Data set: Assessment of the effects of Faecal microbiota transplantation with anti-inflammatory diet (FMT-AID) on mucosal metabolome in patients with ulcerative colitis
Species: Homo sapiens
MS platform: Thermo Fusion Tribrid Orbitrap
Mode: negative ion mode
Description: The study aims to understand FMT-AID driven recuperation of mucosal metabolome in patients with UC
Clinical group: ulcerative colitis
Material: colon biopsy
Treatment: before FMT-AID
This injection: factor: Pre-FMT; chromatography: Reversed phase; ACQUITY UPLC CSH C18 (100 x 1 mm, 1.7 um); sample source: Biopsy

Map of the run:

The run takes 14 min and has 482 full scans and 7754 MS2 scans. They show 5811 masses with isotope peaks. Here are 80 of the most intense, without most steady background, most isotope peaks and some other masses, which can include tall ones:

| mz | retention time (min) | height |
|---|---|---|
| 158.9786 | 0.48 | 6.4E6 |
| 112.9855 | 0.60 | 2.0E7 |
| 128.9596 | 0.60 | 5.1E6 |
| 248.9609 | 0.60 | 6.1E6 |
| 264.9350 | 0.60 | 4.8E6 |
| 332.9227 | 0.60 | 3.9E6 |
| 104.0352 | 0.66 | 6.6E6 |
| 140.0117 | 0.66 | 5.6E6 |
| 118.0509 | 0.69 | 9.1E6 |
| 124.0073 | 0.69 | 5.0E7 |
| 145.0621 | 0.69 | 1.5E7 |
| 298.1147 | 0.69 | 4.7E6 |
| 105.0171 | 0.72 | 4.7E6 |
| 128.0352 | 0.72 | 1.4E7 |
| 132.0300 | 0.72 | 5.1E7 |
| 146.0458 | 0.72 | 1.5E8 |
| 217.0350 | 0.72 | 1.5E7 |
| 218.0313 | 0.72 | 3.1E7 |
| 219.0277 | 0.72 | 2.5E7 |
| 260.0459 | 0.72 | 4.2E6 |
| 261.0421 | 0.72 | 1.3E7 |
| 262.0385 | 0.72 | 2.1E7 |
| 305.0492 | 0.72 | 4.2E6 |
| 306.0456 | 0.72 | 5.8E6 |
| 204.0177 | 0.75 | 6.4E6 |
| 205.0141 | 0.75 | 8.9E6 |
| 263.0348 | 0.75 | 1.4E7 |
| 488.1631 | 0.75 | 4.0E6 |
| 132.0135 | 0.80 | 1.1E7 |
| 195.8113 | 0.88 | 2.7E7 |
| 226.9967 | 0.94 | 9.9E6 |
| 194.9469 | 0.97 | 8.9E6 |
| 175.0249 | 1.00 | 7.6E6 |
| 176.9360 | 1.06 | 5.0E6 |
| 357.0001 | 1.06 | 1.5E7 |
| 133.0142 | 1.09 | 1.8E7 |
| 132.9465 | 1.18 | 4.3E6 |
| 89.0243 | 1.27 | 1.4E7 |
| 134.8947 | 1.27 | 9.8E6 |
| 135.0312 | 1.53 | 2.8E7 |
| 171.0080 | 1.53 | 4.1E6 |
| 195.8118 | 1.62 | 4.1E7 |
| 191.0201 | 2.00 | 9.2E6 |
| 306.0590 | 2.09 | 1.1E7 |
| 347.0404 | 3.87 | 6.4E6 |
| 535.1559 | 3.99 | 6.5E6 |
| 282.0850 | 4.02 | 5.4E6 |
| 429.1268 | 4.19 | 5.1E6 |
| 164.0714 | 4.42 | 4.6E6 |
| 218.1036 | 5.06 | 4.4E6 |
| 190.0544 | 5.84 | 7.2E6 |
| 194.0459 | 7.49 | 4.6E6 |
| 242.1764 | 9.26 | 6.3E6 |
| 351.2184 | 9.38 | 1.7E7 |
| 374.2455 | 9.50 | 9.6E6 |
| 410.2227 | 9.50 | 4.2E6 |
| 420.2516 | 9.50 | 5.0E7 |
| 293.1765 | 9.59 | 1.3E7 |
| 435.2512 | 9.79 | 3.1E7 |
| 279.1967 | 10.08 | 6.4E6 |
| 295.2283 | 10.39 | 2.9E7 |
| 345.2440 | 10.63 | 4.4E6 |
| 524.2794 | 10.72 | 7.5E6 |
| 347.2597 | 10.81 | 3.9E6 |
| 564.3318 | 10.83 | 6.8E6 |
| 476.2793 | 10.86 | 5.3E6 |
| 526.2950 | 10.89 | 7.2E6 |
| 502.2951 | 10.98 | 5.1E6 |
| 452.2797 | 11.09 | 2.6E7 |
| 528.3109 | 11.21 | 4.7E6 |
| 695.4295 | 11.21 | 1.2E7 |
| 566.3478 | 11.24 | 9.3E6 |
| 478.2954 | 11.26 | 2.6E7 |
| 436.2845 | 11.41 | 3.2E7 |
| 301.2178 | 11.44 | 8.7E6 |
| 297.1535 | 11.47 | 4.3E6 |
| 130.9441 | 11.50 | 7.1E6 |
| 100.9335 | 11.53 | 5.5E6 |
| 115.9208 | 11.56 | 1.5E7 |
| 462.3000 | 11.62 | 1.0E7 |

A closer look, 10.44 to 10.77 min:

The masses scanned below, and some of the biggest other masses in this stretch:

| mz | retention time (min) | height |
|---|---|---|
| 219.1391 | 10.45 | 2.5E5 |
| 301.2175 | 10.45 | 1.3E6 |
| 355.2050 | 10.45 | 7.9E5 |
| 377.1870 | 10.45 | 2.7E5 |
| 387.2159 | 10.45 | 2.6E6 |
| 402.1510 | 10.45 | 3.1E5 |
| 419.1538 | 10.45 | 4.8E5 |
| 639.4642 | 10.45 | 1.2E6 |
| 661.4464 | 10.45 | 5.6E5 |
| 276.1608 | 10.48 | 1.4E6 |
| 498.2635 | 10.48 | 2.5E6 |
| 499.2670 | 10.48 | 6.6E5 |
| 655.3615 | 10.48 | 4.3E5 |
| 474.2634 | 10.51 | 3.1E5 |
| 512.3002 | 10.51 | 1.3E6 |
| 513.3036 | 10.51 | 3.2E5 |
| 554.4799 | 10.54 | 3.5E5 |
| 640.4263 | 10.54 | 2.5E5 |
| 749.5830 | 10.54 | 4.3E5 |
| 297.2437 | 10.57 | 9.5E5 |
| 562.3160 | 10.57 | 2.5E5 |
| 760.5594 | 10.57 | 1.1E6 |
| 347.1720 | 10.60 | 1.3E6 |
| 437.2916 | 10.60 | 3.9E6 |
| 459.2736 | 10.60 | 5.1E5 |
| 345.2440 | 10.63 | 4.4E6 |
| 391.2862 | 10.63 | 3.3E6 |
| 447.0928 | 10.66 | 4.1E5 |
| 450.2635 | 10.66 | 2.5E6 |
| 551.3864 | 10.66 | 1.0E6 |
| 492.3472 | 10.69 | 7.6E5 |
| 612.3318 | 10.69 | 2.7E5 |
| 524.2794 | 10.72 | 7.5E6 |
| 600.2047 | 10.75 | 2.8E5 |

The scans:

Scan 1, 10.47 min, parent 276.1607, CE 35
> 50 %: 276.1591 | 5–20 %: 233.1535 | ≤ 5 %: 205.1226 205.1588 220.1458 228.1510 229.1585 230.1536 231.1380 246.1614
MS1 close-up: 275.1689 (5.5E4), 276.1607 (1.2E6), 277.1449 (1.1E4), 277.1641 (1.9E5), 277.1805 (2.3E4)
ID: Precursor loses HNCO to 233.1535, CH3NO to 231.1380. Fragments: 233.1535 C15H21O2-, 231.1380 C15H19O2-, 230.1536 C15H20NO-, 205.1588 C14H21O-. Likely 2,6-ditert-butyl-4-[(E)-2-nitroethenyl]phenol, CC(C)(C)c1cc(C=C[N+](=O)[O-])cc(C(C)(C)C)c1O (C16H23NO3, [M-H]-). (p = 0.74). Class: Benzene and substituted derivatives.
Ranked candidates for C16H23NO3 [M-H]-:
  0.74 2,6-ditert-butyl-4-[(E)-2-nitroethenyl]phenol, CC(C)(C)c1cc(C=C[N+](=O)[O-])cc(C(C)(C)C)c1O
  0.26 other

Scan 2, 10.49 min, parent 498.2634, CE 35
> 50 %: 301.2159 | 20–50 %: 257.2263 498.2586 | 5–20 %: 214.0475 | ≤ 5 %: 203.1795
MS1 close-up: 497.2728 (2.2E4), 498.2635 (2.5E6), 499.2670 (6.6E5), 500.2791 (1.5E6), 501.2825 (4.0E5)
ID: Likely the lipid LPE 18:2 (C23H44NO7P, [M+Na-2H]-). This ion alone may not settle the call. (p = 0.77)

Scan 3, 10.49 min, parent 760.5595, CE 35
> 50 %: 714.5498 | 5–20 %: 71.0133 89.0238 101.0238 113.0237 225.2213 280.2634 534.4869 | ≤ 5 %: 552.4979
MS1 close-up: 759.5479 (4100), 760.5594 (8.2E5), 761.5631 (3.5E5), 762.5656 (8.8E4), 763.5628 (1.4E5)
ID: Assigned product ions: 714.5498 C40H76NO9-, 534.4869 C34H64NO3-. [M+HCOO]- of HexCer 34:1;O3, C40H77NO9. (p = 0.96)

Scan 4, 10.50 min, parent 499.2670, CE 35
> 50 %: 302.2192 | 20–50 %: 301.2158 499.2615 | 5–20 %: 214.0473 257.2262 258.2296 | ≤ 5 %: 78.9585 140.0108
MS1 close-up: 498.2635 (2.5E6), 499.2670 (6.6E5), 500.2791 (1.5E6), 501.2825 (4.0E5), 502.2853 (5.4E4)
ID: Composition C25H41NO7P-; not identified further. What was isolated is the M+1 isotope of that ion.

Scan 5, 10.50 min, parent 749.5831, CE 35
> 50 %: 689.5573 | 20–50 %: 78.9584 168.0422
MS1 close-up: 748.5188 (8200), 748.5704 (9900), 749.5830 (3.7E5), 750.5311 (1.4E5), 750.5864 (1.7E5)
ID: Precursor loses C2H4O2 to 689.5573. C40H82N2O8P-; most likely C39H81N2O6P as [M+HCOO]-. No structure assigned. (p = 0.92) Class: Sphingolipids.

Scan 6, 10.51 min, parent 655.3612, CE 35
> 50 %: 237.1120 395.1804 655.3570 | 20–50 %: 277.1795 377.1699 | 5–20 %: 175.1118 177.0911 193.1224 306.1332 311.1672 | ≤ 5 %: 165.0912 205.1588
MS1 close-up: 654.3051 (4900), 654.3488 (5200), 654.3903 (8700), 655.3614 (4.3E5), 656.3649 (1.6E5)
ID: Assigned ions: 395.1804 C19H27N2O7-, 377.1699 C19H25N2O6-, 237.1120 C13H17O4-. C36H51N2O9-; most likely C36H52N2O9 as [M-H]-. No structure assigned. (p = 0.91) Class: Carboxylic acids and derivatives.

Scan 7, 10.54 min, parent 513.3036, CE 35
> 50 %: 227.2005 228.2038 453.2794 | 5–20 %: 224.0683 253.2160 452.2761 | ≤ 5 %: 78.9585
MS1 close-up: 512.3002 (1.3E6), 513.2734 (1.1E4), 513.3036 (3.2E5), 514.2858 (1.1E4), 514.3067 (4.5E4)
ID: Precursor loses C2H4O2 to 453.2794. Composition C23H47NO9P-; not identified further. What was isolated is the M+1 isotope of that ion.

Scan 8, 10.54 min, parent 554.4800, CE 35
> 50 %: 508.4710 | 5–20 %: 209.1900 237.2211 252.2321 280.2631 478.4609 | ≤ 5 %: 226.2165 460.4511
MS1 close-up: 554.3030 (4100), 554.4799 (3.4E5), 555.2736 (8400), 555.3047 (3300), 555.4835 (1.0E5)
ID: Precursor loses CH2O2 to 508.4710. Assigned product ions: 508.4710 C32H62NO3-, 478.4609 C31H60NO2-, 280.2631 C18H34NO-, 252.2321 C16H30NO-, 237.2211 C16H29O-, 209.1900 C14H25O-. Tentatively the lipid Cer 32:1;O2 (C32H63NO3, [M+HCOO]-). (p = 0.54)

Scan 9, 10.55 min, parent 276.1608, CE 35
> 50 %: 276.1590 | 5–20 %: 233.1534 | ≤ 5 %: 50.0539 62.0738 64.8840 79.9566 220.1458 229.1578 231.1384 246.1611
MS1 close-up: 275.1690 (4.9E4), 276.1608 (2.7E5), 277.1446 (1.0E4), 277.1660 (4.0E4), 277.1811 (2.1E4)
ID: Precursor loses HNCO to 233.1534. Fragment formulas: 233.1534 C15H21O2-, 231.1384 C15H19O2-. Likely 2,6-ditert-butyl-4-[(E)-2-nitroethenyl]phenol, CC(C)(C)c1cc(C=C[N+](=O)[O-])cc(C(C)(C)C)c1O (C16H23NO3, [M-H]-). (p = 0.72). Class: Benzene and substituted derivatives.
Ranked candidates for C16H23NO3 [M-H]-:
  0.72 2,6-ditert-butyl-4-[(E)-2-nitroethenyl]phenol, CC(C)(C)c1cc(C=C[N+](=O)[O-])cc(C(C)(C)C)c1O
  0.28 other

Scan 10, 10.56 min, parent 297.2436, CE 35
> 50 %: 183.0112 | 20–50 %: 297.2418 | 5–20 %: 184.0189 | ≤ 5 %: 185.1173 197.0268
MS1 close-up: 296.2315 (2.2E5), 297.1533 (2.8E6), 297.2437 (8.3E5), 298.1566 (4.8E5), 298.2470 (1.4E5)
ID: C18H33O3-; most likely C18H34O3 as [M-H]-. No structure assigned. The spectrum may be mixed.

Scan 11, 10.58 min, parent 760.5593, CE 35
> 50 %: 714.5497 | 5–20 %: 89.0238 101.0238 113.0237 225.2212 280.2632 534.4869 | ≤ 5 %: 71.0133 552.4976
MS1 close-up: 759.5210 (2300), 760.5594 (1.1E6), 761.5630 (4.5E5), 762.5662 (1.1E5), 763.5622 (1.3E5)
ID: Fragment formulas: 714.5497 C40H76NO9-, 534.4869 C34H64NO3-, 101.0238 C4H5O3-, 89.0238 C3H5O3-. [M+HCOO]- of HexCer 34:1;O3, C40H77NO9. (p = 0.96)

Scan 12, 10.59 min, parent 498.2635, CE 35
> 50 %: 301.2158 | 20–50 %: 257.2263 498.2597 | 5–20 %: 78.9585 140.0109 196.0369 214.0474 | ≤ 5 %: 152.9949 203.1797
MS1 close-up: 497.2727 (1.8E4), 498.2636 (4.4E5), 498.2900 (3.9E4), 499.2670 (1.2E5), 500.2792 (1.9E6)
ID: Lipid: LPE 20:5 (C25H42NO7P, [M-H]-).

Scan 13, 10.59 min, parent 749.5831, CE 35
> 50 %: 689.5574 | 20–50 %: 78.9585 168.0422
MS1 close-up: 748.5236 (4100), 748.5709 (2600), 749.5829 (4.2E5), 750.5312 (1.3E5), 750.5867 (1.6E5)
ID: Precursor loses C2H4O2 to 689.5574. Assigned ions: 689.5574 C38H78N2O6P-, 168.0422 C4H11NO4P-, 78.9585 O3P-. C40H82N2O8P-; most likely C39H81N2O6P as [M+HCOO]-. No structure assigned. (p = 0.92) Class: Sphingolipids.

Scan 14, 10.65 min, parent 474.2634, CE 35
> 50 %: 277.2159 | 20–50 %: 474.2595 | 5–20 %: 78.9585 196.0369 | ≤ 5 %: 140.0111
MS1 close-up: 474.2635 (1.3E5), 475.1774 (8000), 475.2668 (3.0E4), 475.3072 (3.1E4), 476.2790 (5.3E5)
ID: Peaks explained: 277.2159 C18H29O2-, 196.0369 C5H11NO5P-. [M-H]- of LPE 18:3, C23H42NO7P (rule-based lipid annotation).

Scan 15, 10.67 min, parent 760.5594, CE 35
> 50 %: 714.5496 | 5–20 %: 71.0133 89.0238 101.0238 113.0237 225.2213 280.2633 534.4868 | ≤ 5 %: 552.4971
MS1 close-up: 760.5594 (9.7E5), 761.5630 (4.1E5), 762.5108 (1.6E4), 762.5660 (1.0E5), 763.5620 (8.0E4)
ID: Assigned product ions: 714.5496 C40H76NO9-, 534.4868 C34H64NO3-, 101.0238 C4H5O3-. [M+HCOO]- of HexCer 34:1;O3, C40H77NO9. (p = 0.96)

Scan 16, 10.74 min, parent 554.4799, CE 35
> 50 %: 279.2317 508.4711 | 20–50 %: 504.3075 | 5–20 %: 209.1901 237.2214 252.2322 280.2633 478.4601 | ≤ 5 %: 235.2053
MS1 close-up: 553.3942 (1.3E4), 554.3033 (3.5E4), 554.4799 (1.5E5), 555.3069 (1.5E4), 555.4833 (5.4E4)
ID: C33H64NO5-; most likely C32H63NO3 as [M+HCOO]-. No structure assigned. (p = 0.92) Class: Sphingolipids.

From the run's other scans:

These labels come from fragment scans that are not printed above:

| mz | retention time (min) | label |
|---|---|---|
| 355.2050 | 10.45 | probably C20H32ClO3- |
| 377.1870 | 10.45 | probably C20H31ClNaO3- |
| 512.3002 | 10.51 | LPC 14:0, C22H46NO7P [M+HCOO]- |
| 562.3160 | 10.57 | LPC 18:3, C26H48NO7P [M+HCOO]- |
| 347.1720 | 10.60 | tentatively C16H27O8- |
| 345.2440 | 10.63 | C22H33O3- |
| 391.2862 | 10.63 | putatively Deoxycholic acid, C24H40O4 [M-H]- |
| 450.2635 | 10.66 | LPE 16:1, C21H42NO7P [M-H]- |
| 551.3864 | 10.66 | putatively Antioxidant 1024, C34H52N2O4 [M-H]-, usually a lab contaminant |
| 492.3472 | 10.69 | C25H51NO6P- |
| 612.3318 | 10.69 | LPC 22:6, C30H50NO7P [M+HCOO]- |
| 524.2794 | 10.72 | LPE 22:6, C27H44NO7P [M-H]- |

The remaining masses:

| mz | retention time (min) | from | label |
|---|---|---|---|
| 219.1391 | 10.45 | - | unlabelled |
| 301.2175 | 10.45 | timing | probably [M-H-H2O]- of the molecule that gives 355.2050 (C20H32O3) |
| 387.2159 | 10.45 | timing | probably [M-H+HCOONa]- of the molecule that gives 355.2050 (C20H32O3) |
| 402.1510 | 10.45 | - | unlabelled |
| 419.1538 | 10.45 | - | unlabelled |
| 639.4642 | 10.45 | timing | probably [2M-H]- of the molecule that gives 355.2050 (C20H32O3) |
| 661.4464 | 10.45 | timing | probably [2M+Na-2H]- of the molecule that gives 355.2050 (C20H32O3) |
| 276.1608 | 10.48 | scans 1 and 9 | likely 2,6-ditert-butyl-4-[(E)-2-nitroethenyl]phenol, C16H23NO3 [M-H]-, usually a lab contaminant |
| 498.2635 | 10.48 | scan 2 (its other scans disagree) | likely LPE 18:2, C23H44NO7P [M+Na-2H]- |
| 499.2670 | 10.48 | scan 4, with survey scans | probably an isotope peak of 498.2635 |
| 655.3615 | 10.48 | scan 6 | probably C36H52N2O9 [M-H]- |
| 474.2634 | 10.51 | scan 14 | LPE 18:3, C23H42NO7P [M-H]- |
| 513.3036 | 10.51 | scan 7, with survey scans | probably an isotope peak of 512.3002 |
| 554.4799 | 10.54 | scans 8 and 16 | tentatively Cer 32:1;O2, C32H63NO3 [M+HCOO]- |
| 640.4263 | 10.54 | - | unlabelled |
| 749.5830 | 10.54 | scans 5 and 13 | probably C39H81N2O6P [M+HCOO]- |
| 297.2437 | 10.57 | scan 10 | probably C18H34O3 [M-H]- (the spectrum may be mixed) |
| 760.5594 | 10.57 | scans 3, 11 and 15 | HexCer 34:1;O3, C40H77NO9 [M+HCOO]- |
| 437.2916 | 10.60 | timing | probably [M+HCOO]- of the molecule that gives 391.2862 (putatively Deoxycholic acid) |
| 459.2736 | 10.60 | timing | probably [M-H+HCOONa]- of the molecule that gives 391.2862 (putatively Deoxycholic acid) |
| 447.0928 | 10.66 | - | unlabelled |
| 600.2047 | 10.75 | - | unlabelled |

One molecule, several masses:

- At 10.45 min, 5 masses probably come from one molecule, C20H32O3: 355.2050 [M+Cl]-, 387.2159 [M-H+HCOONa]-, 301.2175 [M-H-H2O]-, 639.4642 [2M-H]- and 661.4464 [2M+Na-2H]-.
- At 10.63 min, 3 masses probably come from one molecule, putatively Deoxycholic acid (C24H40O4): 391.2862 [M-H]-, 437.2916 [M+HCOO]- and 459.2736 [M-H+HCOONa]-.